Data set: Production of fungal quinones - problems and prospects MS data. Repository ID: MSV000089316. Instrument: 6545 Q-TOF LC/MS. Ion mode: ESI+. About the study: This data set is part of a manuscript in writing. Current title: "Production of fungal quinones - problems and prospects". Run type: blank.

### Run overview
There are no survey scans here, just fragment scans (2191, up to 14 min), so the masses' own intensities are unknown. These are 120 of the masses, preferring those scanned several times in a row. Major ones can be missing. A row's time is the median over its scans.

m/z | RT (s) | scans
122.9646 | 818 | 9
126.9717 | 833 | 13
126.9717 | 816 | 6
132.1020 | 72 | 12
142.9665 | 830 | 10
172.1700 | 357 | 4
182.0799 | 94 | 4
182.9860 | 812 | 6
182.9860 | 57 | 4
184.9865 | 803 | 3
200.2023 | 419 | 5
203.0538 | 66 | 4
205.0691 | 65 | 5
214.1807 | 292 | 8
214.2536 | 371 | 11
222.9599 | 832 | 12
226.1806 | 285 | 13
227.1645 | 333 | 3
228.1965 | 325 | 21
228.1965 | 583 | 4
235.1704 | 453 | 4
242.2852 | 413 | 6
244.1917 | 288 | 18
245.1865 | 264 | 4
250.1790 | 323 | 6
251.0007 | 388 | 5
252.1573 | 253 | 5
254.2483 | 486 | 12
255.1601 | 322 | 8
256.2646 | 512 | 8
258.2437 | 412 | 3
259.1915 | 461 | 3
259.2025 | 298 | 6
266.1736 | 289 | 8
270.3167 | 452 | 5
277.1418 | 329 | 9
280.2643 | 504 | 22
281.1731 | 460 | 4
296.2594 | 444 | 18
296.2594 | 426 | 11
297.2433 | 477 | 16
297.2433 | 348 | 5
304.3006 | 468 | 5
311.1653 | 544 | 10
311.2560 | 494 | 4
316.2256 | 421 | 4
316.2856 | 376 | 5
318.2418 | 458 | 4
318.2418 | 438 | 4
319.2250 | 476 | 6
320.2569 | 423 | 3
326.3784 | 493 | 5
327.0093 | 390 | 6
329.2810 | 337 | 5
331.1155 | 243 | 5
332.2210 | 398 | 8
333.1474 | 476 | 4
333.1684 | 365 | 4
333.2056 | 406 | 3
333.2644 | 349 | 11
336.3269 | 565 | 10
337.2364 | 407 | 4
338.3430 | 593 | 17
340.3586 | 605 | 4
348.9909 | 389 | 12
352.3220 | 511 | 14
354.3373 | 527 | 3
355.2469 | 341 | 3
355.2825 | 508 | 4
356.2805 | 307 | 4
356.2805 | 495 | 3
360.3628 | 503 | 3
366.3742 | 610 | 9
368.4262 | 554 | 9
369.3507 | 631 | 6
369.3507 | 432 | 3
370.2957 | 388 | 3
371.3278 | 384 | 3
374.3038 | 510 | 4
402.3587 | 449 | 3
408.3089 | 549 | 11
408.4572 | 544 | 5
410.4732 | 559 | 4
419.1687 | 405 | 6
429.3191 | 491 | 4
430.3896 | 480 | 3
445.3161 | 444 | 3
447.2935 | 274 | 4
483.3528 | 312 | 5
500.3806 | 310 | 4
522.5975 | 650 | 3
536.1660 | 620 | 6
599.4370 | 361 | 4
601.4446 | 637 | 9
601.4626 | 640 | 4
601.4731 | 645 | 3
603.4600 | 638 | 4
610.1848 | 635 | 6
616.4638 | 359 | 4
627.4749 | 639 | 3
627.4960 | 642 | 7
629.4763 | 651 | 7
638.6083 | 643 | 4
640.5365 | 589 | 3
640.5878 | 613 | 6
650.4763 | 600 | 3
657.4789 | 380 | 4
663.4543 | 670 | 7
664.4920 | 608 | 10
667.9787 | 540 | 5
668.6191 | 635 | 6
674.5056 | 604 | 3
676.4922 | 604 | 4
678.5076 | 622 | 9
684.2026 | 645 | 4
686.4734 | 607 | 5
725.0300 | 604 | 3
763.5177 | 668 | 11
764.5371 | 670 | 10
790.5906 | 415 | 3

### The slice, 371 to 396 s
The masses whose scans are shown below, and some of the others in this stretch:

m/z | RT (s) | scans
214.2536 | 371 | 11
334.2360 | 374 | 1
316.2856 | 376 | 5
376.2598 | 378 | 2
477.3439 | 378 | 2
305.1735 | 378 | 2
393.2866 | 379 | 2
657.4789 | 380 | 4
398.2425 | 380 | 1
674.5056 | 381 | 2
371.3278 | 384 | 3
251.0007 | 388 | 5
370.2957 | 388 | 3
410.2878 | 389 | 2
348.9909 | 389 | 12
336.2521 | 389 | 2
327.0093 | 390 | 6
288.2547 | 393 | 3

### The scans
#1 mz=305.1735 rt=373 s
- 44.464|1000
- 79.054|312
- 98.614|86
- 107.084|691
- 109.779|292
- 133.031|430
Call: Tentative composition C16H26NaO4+. Much of the strong signal is not assigned to this ion.

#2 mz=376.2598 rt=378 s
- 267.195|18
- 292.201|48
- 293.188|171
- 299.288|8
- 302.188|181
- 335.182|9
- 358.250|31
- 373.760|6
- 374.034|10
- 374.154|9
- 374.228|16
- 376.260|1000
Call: Composition C21H34N3O3+; not identified further.

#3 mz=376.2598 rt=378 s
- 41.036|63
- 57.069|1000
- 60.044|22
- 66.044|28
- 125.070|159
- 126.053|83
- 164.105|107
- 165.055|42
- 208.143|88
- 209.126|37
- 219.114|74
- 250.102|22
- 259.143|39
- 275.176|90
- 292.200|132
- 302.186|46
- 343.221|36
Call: [M+H]+ of C21H33N3O3, probably CC(C)(C)C(=O)Nc1cc(NC(=O)C(C)(C)C)cc(NC(=O)C(C)(C)C)c1. (p = 0.71). Class: Benzene and substituted derivatives.
Candidates for C21H33N3O3 [M+H]+, with the chance of each: 0.71 CC(C)(C)C(=O)Nc1cc(NC(=O)C(C)(C)C)cc(NC(=O)C(C)(C)C)c1 | 0.29 something else
Fragment ions: 57.069 = C4H9+ (piece *C(C)(C)C) | 125.070 = C6H9N2O+ | 165.055 = C9H9O3+ | 208.143 = C11H18N3O+ (loss of C10H16O2) | 275.176 = C16H23N2O2+ (piece *c1cc(NC(=O)C(C)(C)C)cc(NC(=O)C(C)(C)C)c1) | 292.200 = C16H26N3O2+ (piece *Nc1cc(NC(=O)C(C)(C)C)cc(NC(=O)C(C)(C)C)c1)

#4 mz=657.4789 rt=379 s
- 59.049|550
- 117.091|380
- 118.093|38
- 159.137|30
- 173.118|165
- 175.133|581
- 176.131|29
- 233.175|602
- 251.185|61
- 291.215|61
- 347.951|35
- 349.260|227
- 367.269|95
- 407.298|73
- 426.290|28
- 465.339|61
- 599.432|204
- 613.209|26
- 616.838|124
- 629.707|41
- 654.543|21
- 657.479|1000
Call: Composition C33H69O12+; not identified further. (p = 0.94).
Fragment ions: 59.049 = C3H7O+ | 117.091 = C6H13O2+ | 159.137 = C9H19O2+ | 175.133 = C9H19O3+ | 251.185 = C12H27O5+ | 291.215 = C15H31O5+ | 367.269 = C18H39O7+ | 407.298 = C21H43O7+ | 465.339 = C24H49O8+ (loss of C9H20O4) | 599.432 = C30H63O11+ (loss of C3H6O) | 657.479 = C33H69O12+ precursor

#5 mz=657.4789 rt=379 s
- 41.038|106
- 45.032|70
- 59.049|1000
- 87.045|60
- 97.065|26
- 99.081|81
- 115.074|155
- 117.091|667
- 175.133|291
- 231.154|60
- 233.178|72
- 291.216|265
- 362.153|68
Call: [M+H]+ of C33H68O12, probably PPG (11), CC(O)COC(C)COC(C)COC(C)COC(C)COC(C)COC(C)COC(C)COC(C)COC(C)COC(C)CO. (p = 0.90). Class: Organooxygen compounds.
Candidates for C33H68O12 [M+H]+, with the chance of each: 0.90 PPG (11), CC(O)COC(C)COC(C)COC(C)COC(C)COC(C)COC(C)COC(C)COC(C)COC(C)COC(C)CO | 0.10 something else
Fragment ions: 41.038 = C3H5+ | 59.049 = C3H7O+ | 87.045 = C4H7O2+ | 99.081 = C6H11O+ | 115.074 = C6H11O2+ | 117.091 = C6H13O2+ | 175.133 = C9H19O3+ | 291.216 = C15H31O5+

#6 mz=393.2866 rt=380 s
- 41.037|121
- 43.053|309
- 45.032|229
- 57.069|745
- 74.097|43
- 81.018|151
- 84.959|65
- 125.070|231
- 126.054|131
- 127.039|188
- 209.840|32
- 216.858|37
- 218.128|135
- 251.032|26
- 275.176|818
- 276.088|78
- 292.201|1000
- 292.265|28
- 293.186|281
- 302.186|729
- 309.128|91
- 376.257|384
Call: Appears at about the same time as scan 3, and the two masses fit one molecule, C21H33N3O3, as [M+H]+ there and [M+NH4]+ here. Tentatively CC(C)(C)C(=O)Nc1cc(NC(=O)C(C)(C)C)cc(NC(=O)C(C)(C)C)c1 (C21H33N3O3, [M+NH4]+). (p = 0.67).
Candidates for C21H33N3O3 [M+NH4]+, with the chance of each: 0.67 CC(C)(C)C(=O)Nc1cc(NC(=O)C(C)(C)C)cc(NC(=O)C(C)(C)C)c1 | 0.04 CC(C)(C)C(=O)Nc1cccc(NC(=O)C(C)(C)C)c1NC(=O)C(C)(C)C | 0.29 something else
Fragment ions: 41.037 = C3H5+ | 57.069 = C4H9+ | 125.070 = C6H9N2O+ | 126.054 = C6H8NO2+ | 127.039 = C6H7O3+ | 218.128 = C12H16N3O+ (loss of C9H21NO2) | 292.201 = C16H26N3O2+ (loss of C5H11NO) | 293.186 = C16H25N2O3+ (loss of C5H12N2) | 302.186 = C19H26O3+• | 376.257 = C21H34N3O3+ (loss of NH3)

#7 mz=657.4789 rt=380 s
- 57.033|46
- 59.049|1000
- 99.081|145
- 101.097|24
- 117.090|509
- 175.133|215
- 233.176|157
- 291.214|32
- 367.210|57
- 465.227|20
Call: PPG (11), CC(O)COC(C)COC(C)COC(C)COC(C)COC(C)COC(C)COC(C)COC(C)COC(C)COC(C)CO; C33H68O12, [M+H]+. No standard was run. (p = 0.91). Class: Organooxygen compounds.
Candidates for C33H68O12 [M+H]+, with the chance of each: 0.91 PPG (11), CC(O)COC(C)COC(C)COC(C)COC(C)COC(C)COC(C)COC(C)COC(C)COC(C)COC(C)CO | 0.09 something else
Fragment ions: 57.033 = C3H5O+ | 59.049 = C3H7O+ | 99.081 = C6H11O+ | 117.090 = C6H13O2+ | 175.133 = C9H19O3+

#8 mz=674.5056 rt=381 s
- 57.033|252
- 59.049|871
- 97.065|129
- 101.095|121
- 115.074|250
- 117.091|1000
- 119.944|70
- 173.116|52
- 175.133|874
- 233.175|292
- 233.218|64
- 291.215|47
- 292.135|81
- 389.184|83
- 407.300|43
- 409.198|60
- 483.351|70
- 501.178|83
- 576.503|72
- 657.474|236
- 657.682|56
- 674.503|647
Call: Comes out with scan 5, and together they fit one molecule, C33H68O12, as [M+H]+ there and [M+NH4]+ here. [M+NH4]+ of C33H68O12, probably PPG (11), CC(O)COC(C)COC(C)COC(C)COC(C)COC(C)COC(C)COC(C)COC(C)COC(C)COC(C)CO. (p = 0.89). Class: Organooxygen compounds.
Candidates for C33H68O12 [M+NH4]+, with the chance of each: 0.89 PPG (11), CC(O)COC(C)COC(C)COC(C)COC(C)COC(C)COC(C)COC(C)COC(C)COC(C)COC(C)CO | 0.11 something else
Fragment ions: 57.033 = C3H5O+ | 59.049 = C3H7O+ | 97.065 = C6H9O+ | 115.074 = C6H11O2+ | 117.091 = C6H13O2+ | 173.116 = C9H17O3+ | 175.133 = C9H19O3+ | 233.175 = C12H25O4+ | 291.215 = C15H31O5+ | 483.351 = C24H51O9+ (loss of C9H21NO3) | 657.474 = C33H69O12+ (loss of NH3) | 674.503 = C33H72NO12+ precursor

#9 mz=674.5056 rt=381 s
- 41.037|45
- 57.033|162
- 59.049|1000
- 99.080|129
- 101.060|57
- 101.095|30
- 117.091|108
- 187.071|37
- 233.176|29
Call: Comes out with scan 5, and the two masses fit one molecule, C33H68O12, as [M+H]+ there and [M+NH4]+ here. PPG (11), CC(O)COC(C)COC(C)COC(C)COC(C)COC(C)COC(C)COC(C)COC(C)COC(C)COC(C)CO; C33H68O12, [M+NH4]+. No standard was run. (p = 0.91). Class: Organooxygen compounds.
Candidates for C33H68O12 [M+NH4]+, with the chance of each: 0.91 PPG (11), CC(O)COC(C)COC(C)COC(C)COC(C)COC(C)COC(C)COC(C)COC(C)COC(C)COC(C)CO | 0.09 something else
Fragment ions: 57.033 = C3H5O+ | 59.049 = C3H7O+ | 99.080 = C6H11O+ | 101.060 = C5H9O2+ | 117.091 = C6H13O2+

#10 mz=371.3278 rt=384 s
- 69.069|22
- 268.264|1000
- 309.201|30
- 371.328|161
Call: Tentative composition C21H43N2O3+. This ion alone may not settle the call.

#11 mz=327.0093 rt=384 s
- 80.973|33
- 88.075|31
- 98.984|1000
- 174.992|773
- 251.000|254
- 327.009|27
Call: Tentative composition C9H19Cl3O4P+.

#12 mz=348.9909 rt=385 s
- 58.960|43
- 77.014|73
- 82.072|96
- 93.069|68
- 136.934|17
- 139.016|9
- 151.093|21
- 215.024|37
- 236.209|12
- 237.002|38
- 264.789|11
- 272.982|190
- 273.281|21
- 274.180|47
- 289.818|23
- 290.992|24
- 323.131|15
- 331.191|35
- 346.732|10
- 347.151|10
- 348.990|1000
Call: Tentative composition C9H18Cl3NaO4P+. This ion alone may not settle the call.

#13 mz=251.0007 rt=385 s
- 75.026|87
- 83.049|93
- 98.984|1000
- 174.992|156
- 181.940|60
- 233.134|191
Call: Tentative composition C6H14Cl2O4P+. (p = 0.60). Class: Organic phosphoric acids and derivatives.
Candidates for C6H13Cl2O4P [M+H]+, with the chance of each: 0.41 Bis-(1-chloro-2-propyl) phosphate, CC(CCl)OP(=O)(O)OC(C)CCl | 0.59 something else
Fragment ions: 83.049 = C5H7O+

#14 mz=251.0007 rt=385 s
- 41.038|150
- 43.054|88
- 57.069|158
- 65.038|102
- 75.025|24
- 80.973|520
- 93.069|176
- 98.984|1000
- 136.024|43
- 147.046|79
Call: Likely formula C6H13Cl2O4P ([M+H]+, ion C6H14Cl2O4P+). (p = 0.93). Class: Organic phosphoric acids and derivatives.
Candidates for C6H13Cl2O4P [M+H]+, with the chance of each: 0.13 Bis-(1-chloro-2-propyl) phosphate, CC(CCl)OP(=O)(O)OC(C)CCl | 0.06 bis(2-chloroethyl) ethyl phosphate, CCOP(=O)(OCCCl)OCCCl | 0.81 something else
Fragment ions: 41.038 = C3H5+ | 43.054 = C3H7+ | 57.069 = C4H9+ (loss of C2H5Cl2O4P) | 65.038 = C5H5+

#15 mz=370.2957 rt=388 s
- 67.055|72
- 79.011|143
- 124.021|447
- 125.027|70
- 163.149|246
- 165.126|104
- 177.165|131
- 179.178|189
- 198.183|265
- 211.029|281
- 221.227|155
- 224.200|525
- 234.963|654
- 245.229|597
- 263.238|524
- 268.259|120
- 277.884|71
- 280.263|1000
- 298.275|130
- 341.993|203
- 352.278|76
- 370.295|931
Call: Tentative composition C21H40NO4+.

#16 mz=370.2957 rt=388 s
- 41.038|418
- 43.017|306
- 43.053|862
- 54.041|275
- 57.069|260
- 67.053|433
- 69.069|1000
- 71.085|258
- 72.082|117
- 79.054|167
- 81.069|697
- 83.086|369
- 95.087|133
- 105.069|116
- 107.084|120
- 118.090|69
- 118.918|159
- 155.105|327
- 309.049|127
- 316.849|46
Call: Composition C21H40NO4+; not identified further. (p = 0.91).
Fragment ions: 41.038 = C3H5+ | 43.017 = C2H3O+ | 43.053 = C3H7+ | 57.069 = C4H9+ | 67.053 = C5H7+ | 69.069 = C5H9+ | 71.085 = C5H11+ | 79.054 = C6H7+ | 81.069 = C6H9+ | 83.086 = C6H11+ | 105.069 = C8H9+

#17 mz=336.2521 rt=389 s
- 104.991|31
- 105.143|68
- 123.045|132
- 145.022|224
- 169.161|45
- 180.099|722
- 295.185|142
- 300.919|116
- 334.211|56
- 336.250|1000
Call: [M+Na]+ of C18H35NO3; a weak lead is N-palmitoylglycine, CCCCCCCCCCCCCCCC(=O)NCC(=O)O or something close to it. (p = 0.60).
Candidates for C18H35NO3 [M+Na]+, with the chance of each: 0.50 N-palmitoylglycine, CCCCCCCCCCCCCCCC(=O)NCC(=O)O | 0.50 something else
Fragment ions: 180.099 = C8H15NNaO2+ (loss of C10H20O) | 336.250 = C18H35NNaO3+ precursor

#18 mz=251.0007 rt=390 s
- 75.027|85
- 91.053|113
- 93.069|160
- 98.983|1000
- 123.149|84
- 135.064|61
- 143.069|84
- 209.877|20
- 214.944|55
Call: Tentatively Bis-(1-chloro-2-propyl) phosphate, CC(CCl)OP(=O)(O)OC(C)CCl (C6H13Cl2O4P, [M+H]+). (p = 0.60).
Candidates for C6H13Cl2O4P [M+H]+, with the chance of each: 0.60 Bis-(1-chloro-2-propyl) phosphate, CC(CCl)OP(=O)(O)OC(C)CCl | 0.40 something else

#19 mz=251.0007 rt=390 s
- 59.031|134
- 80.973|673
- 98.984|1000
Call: Tentatively Bis-(1-chloro-2-propyl) phosphate, CC(CCl)OP(=O)(O)OC(C)CCl (C6H13Cl2O4P, [M+H]+). (p = 0.59). Class: Organic phosphoric acids and derivatives.
Candidates for C6H13Cl2O4P [M+H]+, with the chance of each: 0.59 Bis-(1-chloro-2-propyl) phosphate, CC(CCl)OP(=O)(O)OC(C)CCl | 0.41 something else

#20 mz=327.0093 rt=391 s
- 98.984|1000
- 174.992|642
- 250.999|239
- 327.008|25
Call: Tentative composition C9H19Cl3O4P+. (p = 0.80).
Candidates for C9H18Cl3O4P [M+H]+, with the chance of each: 0.39 Tris(2-chloropropyl) phosphate, CC(Cl)COP(=O)(OCC(C)Cl)OCC(C)Cl | 0.17 Tris(1-chloro-2-propyl)phosphate, CC(CCl)OP(=O)(OC(C)CCl)OC(C)CCl | 0.06 bis(1-chloropropan-2-yl) 2-chloropropyl phosphate, CC(Cl)COP(=O)(OC(C)CCl)OC(C)CCl | 0.04 1-chloropropan-2-yl bis(2-chloropropyl) phosphate, CC(Cl)COP(=O)(OCC(C)Cl)OC(C)CCl | 0.04 Tris(3-chloropropyl) phosphate, O=P(OCCCCl)(OCCCCl)OCCCCl | 0.30 something else

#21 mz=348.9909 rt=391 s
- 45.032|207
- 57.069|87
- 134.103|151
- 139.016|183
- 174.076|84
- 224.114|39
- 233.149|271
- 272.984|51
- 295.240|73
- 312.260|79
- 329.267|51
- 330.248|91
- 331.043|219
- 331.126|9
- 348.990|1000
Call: Tentative composition C9H18Cl3NaO4P+. This ion alone may not settle the call.

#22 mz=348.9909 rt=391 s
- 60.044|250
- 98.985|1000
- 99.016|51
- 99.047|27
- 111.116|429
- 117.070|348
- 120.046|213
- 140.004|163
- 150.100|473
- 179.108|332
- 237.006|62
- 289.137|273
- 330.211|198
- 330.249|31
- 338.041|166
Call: Tentative composition C9H18Cl3NaO4P+. This ion alone may not settle the call.

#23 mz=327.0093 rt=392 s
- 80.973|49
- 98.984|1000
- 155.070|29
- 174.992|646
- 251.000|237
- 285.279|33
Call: Tentative composition C9H19Cl3O4P+. (p = 0.80).
Candidates for C9H18Cl3O4P [M+H]+, with the chance of each: 0.39 Tris(2-chloropropyl) phosphate, CC(Cl)COP(=O)(OCC(C)Cl)OCC(C)Cl | 0.17 Tris(1-chloro-2-propyl)phosphate, CC(CCl)OP(=O)(OC(C)CCl)OC(C)CCl | 0.06 bis(1-chloropropan-2-yl) 2-chloropropyl phosphate, CC(Cl)COP(=O)(OC(C)CCl)OC(C)CCl | 0.04 1-chloropropan-2-yl bis(2-chloropropyl) phosphate, CC(Cl)COP(=O)(OCC(C)Cl)OC(C)CCl | 0.04 Tris(3-chloropropyl) phosphate, O=P(OCCCCl)(OCCCCl)OCCCCl | 0.30 something else

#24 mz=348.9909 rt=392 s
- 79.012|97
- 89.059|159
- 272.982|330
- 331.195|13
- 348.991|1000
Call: Tentative composition C9H18Cl3NaO4P+. This ion alone may not settle the call.

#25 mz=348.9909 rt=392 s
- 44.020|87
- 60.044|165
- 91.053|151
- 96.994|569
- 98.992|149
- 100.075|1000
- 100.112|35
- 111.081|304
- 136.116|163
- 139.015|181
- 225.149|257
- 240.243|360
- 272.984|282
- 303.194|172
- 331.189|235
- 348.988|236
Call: Tentative composition C9H18Cl3NaO4P+. This ion alone may not settle the call. Much of the strong signal is not assigned to this ion.

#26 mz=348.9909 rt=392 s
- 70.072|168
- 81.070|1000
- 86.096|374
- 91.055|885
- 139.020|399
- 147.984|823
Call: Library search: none. No confident formula. By mass alone: 86.096 C5H12N+, 81.070 C6H9+. Often a marker: 86.096 (leucine or isoleucine immonium); isomers are possible.

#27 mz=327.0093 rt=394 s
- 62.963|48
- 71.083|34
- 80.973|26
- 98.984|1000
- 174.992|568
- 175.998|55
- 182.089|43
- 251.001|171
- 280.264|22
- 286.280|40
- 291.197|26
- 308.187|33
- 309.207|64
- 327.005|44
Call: Tentative composition C9H19Cl3O4P+. (p = 0.80).
Candidates for C9H18Cl3O4P [M+H]+, with the chance of each: 0.38 Tris(2-chloropropyl) phosphate, CC(Cl)COP(=O)(OCC(C)Cl)OCC(C)Cl | 0.17 Tris(1-chloro-2-propyl)phosphate, CC(CCl)OP(=O)(OC(C)CCl)OC(C)CCl | 0.06 bis(1-chloropropan-2-yl) 2-chloropropyl phosphate, CC(Cl)COP(=O)(OC(C)CCl)OC(C)CCl | 0.04 1-chloropropan-2-yl bis(2-chloropropyl) phosphate, CC(Cl)COP(=O)(OCC(C)Cl)OC(C)CCl | 0.04 Tris(3-chloropropyl) phosphate, O=P(OCCCCl)(OCCCCl)OCCCCl | 0.31 something else

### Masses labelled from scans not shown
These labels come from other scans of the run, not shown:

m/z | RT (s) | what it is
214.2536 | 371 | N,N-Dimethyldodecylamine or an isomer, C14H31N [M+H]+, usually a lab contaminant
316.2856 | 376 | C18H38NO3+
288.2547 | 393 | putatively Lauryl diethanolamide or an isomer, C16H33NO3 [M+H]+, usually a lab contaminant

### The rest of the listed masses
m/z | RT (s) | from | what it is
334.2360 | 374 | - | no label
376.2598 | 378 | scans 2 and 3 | likely CC(C)(C)C(=O)Nc1cc(NC(=O)C(C)(C)C)cc(NC(=O)C(C)(C)C)c1, C21H33N3O3 [M+H]+, usually a lab contaminant
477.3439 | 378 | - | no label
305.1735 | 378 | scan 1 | tentatively C16H26NaO4+ (the spectrum may be mixed)
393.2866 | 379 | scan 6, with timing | probably [M+NH4]+ of the molecule that gives 376.2598 (C21H33N3O3), usually a lab contaminant
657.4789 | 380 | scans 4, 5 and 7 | likely PPG (11), C33H68O12 [M+H]+, usually a lab contaminant
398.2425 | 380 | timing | probably [M+Na]+ of the molecule that gives 376.2598 (C21H33N3O3), usually a lab contaminant
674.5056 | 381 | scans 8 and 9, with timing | probably [M+NH4]+ of the molecule that gives 657.4789 (likely PPG (11)), usually a lab contaminant
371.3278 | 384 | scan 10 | tentatively C21H43N2O3+
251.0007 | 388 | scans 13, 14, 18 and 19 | tentatively Bis-(1-chloro-2-propyl) phosphate, C6H13Cl2O4P [M+H]+, usually a lab contaminant
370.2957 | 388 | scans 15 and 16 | tentatively C21H40NO4+
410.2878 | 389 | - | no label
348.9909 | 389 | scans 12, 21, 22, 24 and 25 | tentatively C9H18Cl3NaO4P+
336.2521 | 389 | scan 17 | tentatively N-palmitoylglycine or an isomer, C18H35NO3 [M+Na]+
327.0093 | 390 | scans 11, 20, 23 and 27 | tentatively C9H19Cl3O4P+

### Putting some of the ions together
- At 378 s, 3 masses probably come from one molecule, likely CC(C)(C)C(=O)Nc1cc(NC(=O)C(C)(C)C)cc(NC(=O)C(C)(C)C)c1 (C21H33N3O3), usually a lab contaminant: 376.2598 [M+H]+, 398.2425 [M+Na]+ and 393.2866 [M+NH4]+.
- At 380 s, 2 masses probably come from one molecule, likely PPG (11) (C33H68O12), usually a lab contaminant: 657.4789 [M+H]+ and 674.5056 [M+NH4]+.